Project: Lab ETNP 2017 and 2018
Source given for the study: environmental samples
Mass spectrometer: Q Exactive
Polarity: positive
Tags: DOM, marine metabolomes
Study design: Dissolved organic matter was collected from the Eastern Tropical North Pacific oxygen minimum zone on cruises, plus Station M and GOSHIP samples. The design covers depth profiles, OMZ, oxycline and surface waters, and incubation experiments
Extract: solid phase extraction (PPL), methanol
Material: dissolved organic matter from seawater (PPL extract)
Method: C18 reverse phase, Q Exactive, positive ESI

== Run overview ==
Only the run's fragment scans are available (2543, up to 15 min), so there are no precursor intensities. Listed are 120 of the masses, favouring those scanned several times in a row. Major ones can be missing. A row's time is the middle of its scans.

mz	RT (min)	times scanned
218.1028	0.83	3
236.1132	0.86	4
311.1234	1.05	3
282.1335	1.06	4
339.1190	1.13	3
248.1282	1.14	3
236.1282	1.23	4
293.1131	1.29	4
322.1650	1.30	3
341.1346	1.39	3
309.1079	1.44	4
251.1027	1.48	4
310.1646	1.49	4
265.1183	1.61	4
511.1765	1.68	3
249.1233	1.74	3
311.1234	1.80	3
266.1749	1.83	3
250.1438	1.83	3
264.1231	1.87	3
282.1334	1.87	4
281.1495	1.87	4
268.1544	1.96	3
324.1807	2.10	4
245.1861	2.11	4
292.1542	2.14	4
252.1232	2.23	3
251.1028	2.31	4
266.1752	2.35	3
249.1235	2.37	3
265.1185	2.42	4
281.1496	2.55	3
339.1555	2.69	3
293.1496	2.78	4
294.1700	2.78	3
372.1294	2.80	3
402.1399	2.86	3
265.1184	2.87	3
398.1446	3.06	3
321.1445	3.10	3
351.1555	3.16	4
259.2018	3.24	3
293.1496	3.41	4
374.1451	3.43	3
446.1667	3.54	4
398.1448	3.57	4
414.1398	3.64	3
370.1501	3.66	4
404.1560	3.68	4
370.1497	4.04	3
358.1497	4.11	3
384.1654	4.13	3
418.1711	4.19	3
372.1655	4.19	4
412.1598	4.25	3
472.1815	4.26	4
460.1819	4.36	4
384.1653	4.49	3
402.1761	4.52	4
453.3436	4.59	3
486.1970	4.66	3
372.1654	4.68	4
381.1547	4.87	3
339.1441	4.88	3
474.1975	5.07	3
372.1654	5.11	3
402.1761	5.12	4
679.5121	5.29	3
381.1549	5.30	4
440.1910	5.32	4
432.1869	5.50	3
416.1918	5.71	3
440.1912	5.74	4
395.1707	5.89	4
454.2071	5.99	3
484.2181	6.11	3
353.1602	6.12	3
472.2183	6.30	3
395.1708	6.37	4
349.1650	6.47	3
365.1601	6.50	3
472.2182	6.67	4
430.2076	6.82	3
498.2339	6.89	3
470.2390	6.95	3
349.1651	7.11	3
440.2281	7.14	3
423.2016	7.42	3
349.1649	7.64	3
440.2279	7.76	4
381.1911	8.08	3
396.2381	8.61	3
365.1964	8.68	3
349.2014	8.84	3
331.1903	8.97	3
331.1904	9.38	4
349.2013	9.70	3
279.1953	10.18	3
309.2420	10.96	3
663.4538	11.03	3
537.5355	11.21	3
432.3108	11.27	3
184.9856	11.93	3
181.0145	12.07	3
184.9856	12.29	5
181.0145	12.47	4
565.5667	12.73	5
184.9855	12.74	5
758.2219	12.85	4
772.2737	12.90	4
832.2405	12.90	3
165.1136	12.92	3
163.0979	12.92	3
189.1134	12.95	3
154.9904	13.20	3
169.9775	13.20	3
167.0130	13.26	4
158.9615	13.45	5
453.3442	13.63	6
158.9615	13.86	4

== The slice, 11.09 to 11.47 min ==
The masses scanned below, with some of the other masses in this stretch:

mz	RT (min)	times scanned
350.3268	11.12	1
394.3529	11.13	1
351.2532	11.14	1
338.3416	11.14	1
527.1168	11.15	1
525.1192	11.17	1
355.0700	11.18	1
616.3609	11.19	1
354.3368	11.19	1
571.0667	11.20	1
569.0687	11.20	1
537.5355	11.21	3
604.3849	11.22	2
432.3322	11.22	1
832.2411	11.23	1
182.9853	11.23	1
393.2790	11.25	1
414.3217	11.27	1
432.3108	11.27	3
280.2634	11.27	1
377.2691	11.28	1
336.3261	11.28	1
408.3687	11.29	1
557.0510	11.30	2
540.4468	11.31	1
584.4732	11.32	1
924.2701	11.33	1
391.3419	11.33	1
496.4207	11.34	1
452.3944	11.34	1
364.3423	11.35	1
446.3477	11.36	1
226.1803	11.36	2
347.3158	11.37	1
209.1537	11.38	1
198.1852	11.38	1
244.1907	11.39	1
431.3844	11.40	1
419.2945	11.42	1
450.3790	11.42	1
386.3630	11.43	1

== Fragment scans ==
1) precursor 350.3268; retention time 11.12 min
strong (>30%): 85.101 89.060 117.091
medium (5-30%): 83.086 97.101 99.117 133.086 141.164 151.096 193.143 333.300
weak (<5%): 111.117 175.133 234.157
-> Composition C19H44NO4+; not identified further. Class: Organooxygen compounds.
Peak assignments: 83.086 C6H11+; 85.101 C6H13+; 97.101 C7H13+; 99.117 C7H15+; 117.091 C6H13O2+; 141.164 C10H21+; 151.096 C6H15O4+; 193.143 C9H21O4+; 333.300 C19H41O4+ loss of NH3
Chance of each structure for C19H40O4 [M+NH4]+: 1-[1-(1-decoxypropan-2-yloxy)propan-2-yloxy]propan-2-ol, CCCCCCCCCCOCC(C)OCC(C)OCC(C)O: 10%; none of these: 90%

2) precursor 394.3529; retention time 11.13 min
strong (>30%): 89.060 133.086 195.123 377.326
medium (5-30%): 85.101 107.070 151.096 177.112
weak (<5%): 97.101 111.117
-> Likely formula C21H44O5 ([M+NH4]+, ion C21H48NO5+).
Peak assignments: 85.101 C6H13+; 107.070 C4H11O3+; 151.096 C6H15O4+; 195.123 C8H19O5+; 377.326 C21H45O5+ loss of NH3
Chance of each structure for C21H44O5 [M+NH4]+: 2-[2-[2-(2-tridecoxyethoxy)ethoxy]ethoxy]ethanol, CCCCCCCCCCCCCOCCOCCOCCOCCO: 13%; 2-[2-[2-(2-tridecan-7-yloxyethoxy)ethoxy]ethoxy]ethanol, CCCCCCC(CCCCCC)OCCOCCOCCOCCO: 6%; CCCCCCCCCCCC(C)OCCOCCOCCOCCO (in silico): 4%; none of these: 77%

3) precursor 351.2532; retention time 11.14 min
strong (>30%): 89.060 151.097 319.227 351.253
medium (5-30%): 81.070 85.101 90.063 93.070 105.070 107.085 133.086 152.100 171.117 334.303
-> Likely formula C21H34O4 ([M+H]+, ion C21H35O4+).
Peak assignments: 81.070 C6H9+; 85.101 C6H13+; 93.070 C7H9+; 105.070 C8H9+; 107.085 C8H11+; 151.097 C6H15O4+; 171.117 C13H15+; 319.227 C20H31O3+ loss of CH4O; 351.253 C21H35O4+ (precursor)

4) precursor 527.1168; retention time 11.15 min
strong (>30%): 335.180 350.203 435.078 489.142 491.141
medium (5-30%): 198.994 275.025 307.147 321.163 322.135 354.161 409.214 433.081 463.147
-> Precursor loses HCl to 491.141.

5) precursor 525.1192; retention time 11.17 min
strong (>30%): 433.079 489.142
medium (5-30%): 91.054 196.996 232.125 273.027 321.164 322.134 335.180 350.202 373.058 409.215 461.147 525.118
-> Precursor loses HCl to 489.142. Small ions: 91.054 C7H7+.

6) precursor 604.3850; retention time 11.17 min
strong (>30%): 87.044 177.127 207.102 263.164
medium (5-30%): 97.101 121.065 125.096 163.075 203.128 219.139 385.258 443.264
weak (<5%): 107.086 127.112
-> Likely Cc1cc(CCC(=O)OCCOCCOCCOC(=O)CCc2cc(C)c(O)c(C(C)(C)C)c2)cc(C(C)(C)C)c1O (C34H50O8, [M+NH4]+). Class: Benzene and substituted derivatives.
Peak assignments: 87.044 C4H7O2+; 97.101 C7H13+; 121.065 C8H9O+; 125.096 C8H13O+; 163.075 C10H11O2+; 177.127 C12H17O+; 203.128 C10H19O4+; 207.102 C12H15O3+; 219.139 C14H19O2+; 263.164 C16H23O3+; 385.258 C21H37O6+; 443.264 C23H39O8+
Chance of each structure for C34H50O8 [M+NH4]+: Cc1cc(CCC(=O)OCCOCCOCCOC(=O)CCc2cc(C)c(O)c(C(C)(C)C)c2)cc(C(C)(C)C)c1O: 83%; none of these: 17%

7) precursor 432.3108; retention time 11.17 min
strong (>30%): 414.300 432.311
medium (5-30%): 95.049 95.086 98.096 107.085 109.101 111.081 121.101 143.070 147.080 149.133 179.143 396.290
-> Composition C26H42NO4+; not identified further.
Peak assignments: 95.049 C6H7O+; 95.086 C7H11+; 98.096 C6H12N+; 107.085 C8H11+; 109.101 C8H13+; 111.081 C7H11O+; 121.101 C9H13+; 143.070 C7H11O3+; 147.080 C10H11O+; 149.133 C11H17+; 179.143 C12H19O+; 396.290 C26H38NO2+ loss of 2 H2O; 414.300 C26H40NO3+ loss of H2O; 432.311 C26H42NO4+ (precursor)

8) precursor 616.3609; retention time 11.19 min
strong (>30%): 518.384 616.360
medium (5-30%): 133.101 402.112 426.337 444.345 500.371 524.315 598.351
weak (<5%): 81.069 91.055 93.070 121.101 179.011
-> Precursor loses H2O to 598.351, H3PO4 to 518.384. Tentative formulas, best first: C31H55NO9P+, score 0.88; C33H55KNO7+, score 0.11. Top candidate: [M+H]+ of C31H54NO9P. Assuming C31H55NO9P+: fragments: 598.351 C31H53NO8P+, 524.315 C28H47NO6P+, 518.384 C31H52NO5+, 426.337 C28H44NO2+, 179.011 C5H8O5P+, 133.101 C10H13+, 121.101 C9H13+, 93.070 C7H9+, 81.069 C6H9+.

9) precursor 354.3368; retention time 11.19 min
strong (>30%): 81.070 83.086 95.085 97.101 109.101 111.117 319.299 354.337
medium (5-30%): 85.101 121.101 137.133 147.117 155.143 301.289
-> Composition C22H44NO2+; not identified further.
Peak assignments: 81.070 C6H9+; 83.086 C6H11+; 85.101 C6H13+; 95.085 C7H11+; 97.101 C7H13+; 109.101 C8H13+; 111.117 C8H15+; 121.101 C9H13+; 137.133 C10H17+; 147.117 C11H15+; 155.143 C10H19O+; 301.289 C22H37+ loss of 2 H2O + NH3; 319.299 C22H39O+ loss of H2O + NH3; 354.337 C22H44NO2+ (precursor)

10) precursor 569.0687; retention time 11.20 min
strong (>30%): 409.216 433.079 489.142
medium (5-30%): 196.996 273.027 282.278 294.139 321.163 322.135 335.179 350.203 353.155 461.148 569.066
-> Likely formula C29H30Br2O2 ([M+H]+, ion C29H31Br2O2+). A better scan would help confirm this.
Peak assignments: 196.996 C9H10Br+; 273.027 C15H14Br+; 433.079 C25H22BrO2+; 461.148 C28H30BrO+; 489.142 C29H30BrO2+ loss of HBr; 569.066 C29H31Br2O2+ (precursor)

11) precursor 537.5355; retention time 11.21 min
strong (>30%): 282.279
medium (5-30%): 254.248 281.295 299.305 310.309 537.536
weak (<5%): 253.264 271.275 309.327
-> [M+H]+ of C34H68N2O2; a weak lead is N-[2-(hexadecanoylamino)ethyl]hexadecanamide, CCCCCCCCCCCCCCCC(=O)NCCNC(=O)CCCCCCCCCCCCCCC or something close to it.
Peak assignments: 254.248 C16H32NO+; 281.295 C18H37N2+; 282.279 C18H36NO+; 299.305 C18H39N2O+; 310.309 C20H40NO+; 537.536 C34H69N2O2+ (precursor)

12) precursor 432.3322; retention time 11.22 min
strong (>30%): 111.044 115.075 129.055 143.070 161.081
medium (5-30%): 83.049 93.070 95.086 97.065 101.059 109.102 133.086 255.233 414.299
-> Likely formula C23H42O6 ([M+NH4]+, ion C23H46NO6+).
Peak assignments: 83.049 C5H7O+; 93.070 C7H9+; 95.086 C7H11+; 97.065 C6H9O+; 101.059 C5H9O2+; 109.102 C8H13+; 111.044 C6H7O2+; 115.075 C6H11O2+; 129.055 C6H9O3+; 143.070 C7H11O3+; 161.081 C7H13O4+; 255.233 C16H31O2+

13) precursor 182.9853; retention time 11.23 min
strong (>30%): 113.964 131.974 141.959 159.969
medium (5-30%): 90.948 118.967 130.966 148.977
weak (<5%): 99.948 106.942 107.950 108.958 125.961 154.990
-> Reads as iron adduct ion (FeC5H7N2O2+).

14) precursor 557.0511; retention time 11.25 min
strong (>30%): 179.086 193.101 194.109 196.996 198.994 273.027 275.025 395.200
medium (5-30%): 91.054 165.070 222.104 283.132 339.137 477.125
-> Small ions: 91.054 C7H7+. Often a marker: 91.054 (benzyl or tropylium); isomers are possible.

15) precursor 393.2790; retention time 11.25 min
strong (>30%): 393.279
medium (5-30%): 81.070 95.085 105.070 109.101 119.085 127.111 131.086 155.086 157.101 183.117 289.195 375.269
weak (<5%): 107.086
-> Composition C27H37O2+; not identified further.
Peak assignments: 81.070 C6H9+; 95.085 C7H11+; 105.070 C8H9+; 107.086 C8H11+; 109.101 C8H13+; 119.085 C9H11+; 127.111 C8H15O+; 131.086 C10H11+; 155.086 C12H11+; 157.101 C12H13+; 183.117 C14H15+; 289.195 C22H25+; 375.269 C27H35O+ loss of H2O; 393.279 C27H37O2+ (precursor)

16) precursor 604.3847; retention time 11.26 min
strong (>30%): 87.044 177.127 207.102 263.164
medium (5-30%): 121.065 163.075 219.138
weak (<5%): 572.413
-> Likely Cc1cc(CCC(=O)OCCOCCOCCOC(=O)CCc2cc(C)c(O)c(C(C)(C)C)c2)cc(C(C)(C)C)c1O (C34H50O8, [M+NH4]+).
Peak assignments: 87.044 C4H7O2+; 121.065 C8H9O+; 163.075 C10H11O2+; 177.127 C12H17O+; 207.102 C12H15O3+; 219.138 C14H19O2+; 263.164 C16H23O3+
Chance of each structure for C34H50O8 [M+NH4]+: Cc1cc(CCC(=O)OCCOCCOCCOC(=O)CCc2cc(C)c(O)c(C(C)(C)C)c2)cc(C(C)(C)C)c1O: 85%; none of these: 15%

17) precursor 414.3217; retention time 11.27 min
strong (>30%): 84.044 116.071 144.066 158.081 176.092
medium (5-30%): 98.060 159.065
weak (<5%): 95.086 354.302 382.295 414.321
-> Likely formula C23H43NO5 ([M+H]+, ion C23H44NO5+). Class: Carboxylic acids and derivatives.
Peak assignments: 84.044 C4H6NO+; 98.060 C5H8NO+; 116.071 C5H10NO2+; 144.066 C6H10NO3+; 158.081 C7H12NO3+; 159.065 C7H11O4+; 176.092 C7H14NO4+; 414.321 C23H44NO5+ (precursor)

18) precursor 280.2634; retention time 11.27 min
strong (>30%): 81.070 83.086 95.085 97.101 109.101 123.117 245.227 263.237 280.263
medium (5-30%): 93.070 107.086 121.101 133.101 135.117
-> Likely the lipid FA 18:2 amide (C18H33NO, [M+H]+).
Peak assignments: 81.070 C6H9+; 83.086 C6H11+; 93.070 C7H9+; 95.085 C7H11+; 97.101 C7H13+; 107.086 C8H11+; 109.101 C8H13+; 121.101 C9H13+; 123.117 C9H15+; 133.101 C10H13+; 135.117 C10H15+; 245.227 C18H29+ loss of H2O + NH3; 263.237 C18H31O+ loss of NH3; 280.263 C18H34NO+ (precursor)

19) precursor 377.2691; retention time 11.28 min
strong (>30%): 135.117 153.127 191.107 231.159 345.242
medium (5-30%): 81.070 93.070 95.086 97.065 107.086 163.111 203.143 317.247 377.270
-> Composition C23H37O4+; not identified further.
Peak assignments: 81.070 C6H9+; 93.070 C7H9+; 95.086 C7H11+; 97.065 C6H9O+; 107.086 C8H11+; 135.117 C10H15+; 153.127 C10H17O+; 163.111 C11H15O+; 191.107 C12H15O2+; 203.143 C14H19O+; 231.159 C12H23O4+; 317.247 C21H33O2+ loss of C2H4O2; 345.242 C22H33O3+ loss of CH4O; 377.270 C23H37O4+ (precursor)

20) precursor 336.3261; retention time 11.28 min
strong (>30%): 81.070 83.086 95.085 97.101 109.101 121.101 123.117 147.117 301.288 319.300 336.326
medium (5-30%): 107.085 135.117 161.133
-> Composition C22H42NO+; not identified further.
Peak assignments: 81.070 C6H9+; 83.086 C6H11+; 95.085 C7H11+; 97.101 C7H13+; 107.085 C8H11+; 109.101 C8H13+; 121.101 C9H13+; 123.117 C9H15+; 135.117 C10H15+; 147.117 C11H15+; 161.133 C12H17+; 319.300 C22H39O+ loss of NH3; 336.326 C22H42NO+ (precursor)

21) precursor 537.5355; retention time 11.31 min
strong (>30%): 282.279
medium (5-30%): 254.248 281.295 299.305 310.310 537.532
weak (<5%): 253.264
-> [M+H]+ of C34H68N2O2; a weak lead is N-[2-(hexadecanoylamino)ethyl]hexadecanamide, CCCCCCCCCCCCCCCC(=O)NCCNC(=O)CCCCCCCCCCCCCCC or something close to it.
Peak assignments: 254.248 C16H32NO+; 281.295 C18H37N2+; 282.279 C18H36NO+; 299.305 C18H39N2O+; 310.310 C20H40NO+; 537.532 C34H69N2O2+ (precursor)

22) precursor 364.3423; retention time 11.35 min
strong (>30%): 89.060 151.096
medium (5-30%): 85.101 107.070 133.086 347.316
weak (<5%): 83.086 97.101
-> [M+NH4]+ of C20H42O4; a weak lead is 2-[2-(2-tetradecoxyethoxy)ethoxy]ethanol, CCCCCCCCCCCCCCOCCOCCOCCO or something close to it. Class: Organooxygen compounds.
Peak assignments: 85.101 C6H13+; 107.070 C4H11O3+; 151.096 C6H15O4+; 347.316 C20H43O4+ loss of NH3

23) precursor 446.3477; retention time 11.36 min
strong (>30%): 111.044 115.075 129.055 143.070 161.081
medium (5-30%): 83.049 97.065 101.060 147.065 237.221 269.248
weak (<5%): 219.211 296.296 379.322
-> Likely formula C24H44O6 ([M+NH4]+, ion C24H48NO6+). Class: Fatty Acyls.
Peak assignments: 83.049 C5H7O+; 97.065 C6H9O+; 101.060 C5H9O2+; 111.044 C6H7O2+; 115.075 C6H11O2+; 129.055 C6H9O3+; 143.070 C7H11O3+; 147.065 C6H11O4+; 161.081 C7H13O4+; 219.211 C16H27+; 237.221 C16H29O+; 269.248 C17H33O2+

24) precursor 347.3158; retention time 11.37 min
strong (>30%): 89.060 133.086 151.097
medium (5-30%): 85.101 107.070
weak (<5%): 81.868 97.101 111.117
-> Comes out with scan 22, and the two masses fit one molecule, C20H42O4, as [M+NH4]+ there and [M+H]+ here. That would make the ion C20H43O4+.
Peak assignments: 85.101 C6H13+; 97.101 C7H13+; 107.070 C4H11O3+; 151.097 C6H15O4+

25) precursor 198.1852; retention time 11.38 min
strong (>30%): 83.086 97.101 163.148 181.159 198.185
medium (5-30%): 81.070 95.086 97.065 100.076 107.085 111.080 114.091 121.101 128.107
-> Level 3: related to the [M+H-H2O]+ ion of 3-hydroxylauric acid, CCCCCCCCCC(O)CC(=O)O, with +HN -O (-0.9840 Da). 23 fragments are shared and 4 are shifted. That gives C12H24NO+. Suggests O replaced by NH (such as acid to amide).
Peak assignments: 81.070 C6H9+; 83.086 C6H11+; 95.086 C7H11+; 97.065 C6H9O+; 97.101 C7H13+; 100.076 C5H10NO+ loss of C7H14; 107.085 C8H11+; 111.080 C7H11O+ loss of C5H13N; 114.091 C6H12NO+ loss of C6H12; 121.101 C9H13+; 128.107 C7H14NO+ loss of C5H10; 163.148 C12H19+ loss of H2O + NH3; 181.159 C12H21O+ loss of NH3; 198.185 C12H24NO+ (precursor)

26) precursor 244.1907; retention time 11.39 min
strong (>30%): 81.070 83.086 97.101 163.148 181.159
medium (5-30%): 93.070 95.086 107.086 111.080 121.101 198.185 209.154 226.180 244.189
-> Composition C13H26NO3+; not identified further.
Peak assignments: 81.070 C6H9+; 83.086 C6H11+; 93.070 C7H9+; 95.086 C7H11+; 97.101 C7H13+; 107.086 C8H11+; 111.080 C7H11O+; 121.101 C9H13+; 163.148 C12H19+; 181.159 C12H21O+ loss of CH5NO2; 198.185 C12H24NO+ loss of CH2O2; 209.154 C13H21O2+ loss of H2O + NH3; 226.180 C13H24NO2+ loss of H2O; 244.189 C13H26NO3+ (precursor)

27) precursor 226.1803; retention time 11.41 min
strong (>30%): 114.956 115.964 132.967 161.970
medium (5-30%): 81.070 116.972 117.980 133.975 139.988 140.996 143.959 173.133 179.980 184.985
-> Tentative composition C13H24NO2+. A better scan would help confirm this. Some main peaks are unassigned, so the spectrum may be mixed.

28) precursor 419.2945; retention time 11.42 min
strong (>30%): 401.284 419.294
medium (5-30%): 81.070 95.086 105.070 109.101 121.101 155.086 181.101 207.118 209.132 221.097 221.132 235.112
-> Composition C29H39O2+; not identified further.
Peak assignments: 81.070 C6H9+; 95.086 C7H11+; 105.070 C8H9+; 109.101 C8H13+; 121.101 C9H13+; 155.086 C12H11+; 181.101 C14H13+; 207.118 C16H15+; 209.132 C16H17+; 221.097 C16H13O+; 221.132 C17H17+; 235.112 C17H15O+; 401.284 C29H37O+ loss of H2O; 419.294 C29H39O2+ (precursor)

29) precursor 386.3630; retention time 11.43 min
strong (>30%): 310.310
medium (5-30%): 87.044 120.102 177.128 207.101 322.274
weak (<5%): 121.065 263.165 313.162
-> Likely formula C23H47NO3 ([M+H]+, ion C23H48NO3+).
Peak assignments: 87.044 C4H7O2+; 120.102 C5H14NO2+; 177.128 C12H17O+; 310.310 C20H40NO+ loss of C3H8O2
Chance of each structure for C23H47NO3 [M+H]+: N-[2-(2-methoxyethoxy)ethyl]octadecanamide, CCCCCCCCCCCCCCCCCC(=O)NCCOCCOC: 15%; none of these: 85%

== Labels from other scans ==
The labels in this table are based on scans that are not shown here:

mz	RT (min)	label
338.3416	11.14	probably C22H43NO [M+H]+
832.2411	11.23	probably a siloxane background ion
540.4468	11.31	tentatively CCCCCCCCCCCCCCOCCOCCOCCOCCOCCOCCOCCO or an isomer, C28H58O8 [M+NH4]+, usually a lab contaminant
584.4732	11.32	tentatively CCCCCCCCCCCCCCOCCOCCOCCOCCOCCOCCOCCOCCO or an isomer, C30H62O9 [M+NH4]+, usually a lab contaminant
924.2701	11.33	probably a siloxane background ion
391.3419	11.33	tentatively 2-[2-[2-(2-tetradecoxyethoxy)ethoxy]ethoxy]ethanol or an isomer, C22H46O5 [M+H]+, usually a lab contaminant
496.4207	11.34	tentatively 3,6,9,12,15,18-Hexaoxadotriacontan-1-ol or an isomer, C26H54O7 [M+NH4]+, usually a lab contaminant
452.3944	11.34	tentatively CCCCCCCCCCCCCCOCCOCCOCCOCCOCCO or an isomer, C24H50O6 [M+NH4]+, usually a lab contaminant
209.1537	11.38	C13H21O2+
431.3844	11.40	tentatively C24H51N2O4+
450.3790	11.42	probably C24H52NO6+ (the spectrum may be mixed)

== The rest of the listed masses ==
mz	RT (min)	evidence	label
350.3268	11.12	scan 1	C19H44NO4+, in a PEG-type series, so probably a contaminant
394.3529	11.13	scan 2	probably C21H44O5 [M+NH4]+, in a PEG-type series, so probably a contaminant
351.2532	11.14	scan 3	probably C21H34O4 [M+H]+
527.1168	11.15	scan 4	unassigned
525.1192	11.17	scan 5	unassigned
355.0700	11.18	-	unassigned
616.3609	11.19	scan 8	unassigned
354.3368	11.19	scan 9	C22H44NO2+
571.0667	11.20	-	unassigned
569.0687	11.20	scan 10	probably C29H30Br2O2 [M+H]+
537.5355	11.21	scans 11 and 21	tentatively N-[2-(hexadecanoylamino)ethyl]hexadecanamide or an isomer, C34H68N2O2 [M+H]+, usually a lab contaminant
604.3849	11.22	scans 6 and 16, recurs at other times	likely Cc1cc(CCC(=O)OCCOCCOCCOC(=O)CCc2cc(C)c(O)c(C(C)(C)C)c2)cc(C(C)(C)C)c1O, C34H50O8 [M+NH4]+, usually a lab contaminant (perhaps background, or a peak's tail)
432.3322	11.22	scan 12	probably C23H42O6 [M+NH4]+
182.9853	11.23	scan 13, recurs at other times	probably an iron adduct ion (perhaps background, or a peak's tail)
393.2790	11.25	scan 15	C27H37O2+
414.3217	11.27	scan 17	probably C23H43NO5 [M+H]+
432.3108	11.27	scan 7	C26H42NO4+
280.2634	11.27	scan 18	likely FA 18:2 amide, C18H33NO [M+H]+
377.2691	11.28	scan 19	C23H37O4+
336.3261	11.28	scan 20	C22H42NO+
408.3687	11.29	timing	probably [M+NH4]+ of the molecule that gives 391.3419 (C22H46O5), usually a lab contaminant
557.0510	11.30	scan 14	unassigned
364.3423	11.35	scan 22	tentatively 2-[2-(2-tetradecoxyethoxy)ethoxy]ethanol or an isomer, C20H42O4 [M+NH4]+, usually a lab contaminant
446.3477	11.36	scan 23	probably C24H44O6 [M+NH4]+
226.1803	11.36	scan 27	tentatively C13H24NO2+ (the spectrum may be mixed)
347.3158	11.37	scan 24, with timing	probably [M+H]+ of the molecule that gives 364.3423 (tentatively 2-[2-(2-tetradecoxyethoxy)ethoxy]ethanol or an isomer), usually a lab contaminant
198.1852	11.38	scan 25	C12H24NO+
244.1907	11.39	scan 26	C13H26NO3+
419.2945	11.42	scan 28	C29H39O2+
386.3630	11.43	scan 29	probably C23H47NO3 [M+H]+

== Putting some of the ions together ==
- At 11.33 min, 2 masses probably come from one molecule, tentatively 2-[2-[2-(2-tetradecoxyethoxy)ethoxy]ethoxy]ethanol or an isomer (C22H46O5), usually a lab contaminant: 391.3419 [M+H]+ and 408.3687 [M+NH4]+.
- At 11.35 min, 2 masses probably come from one molecule, tentatively 2-[2-(2-tetradecoxyethoxy)ethoxy]ethanol or an isomer (C20H42O4), usually a lab contaminant: 364.3423 [M+NH4]+ and 347.3158 [M+H]+.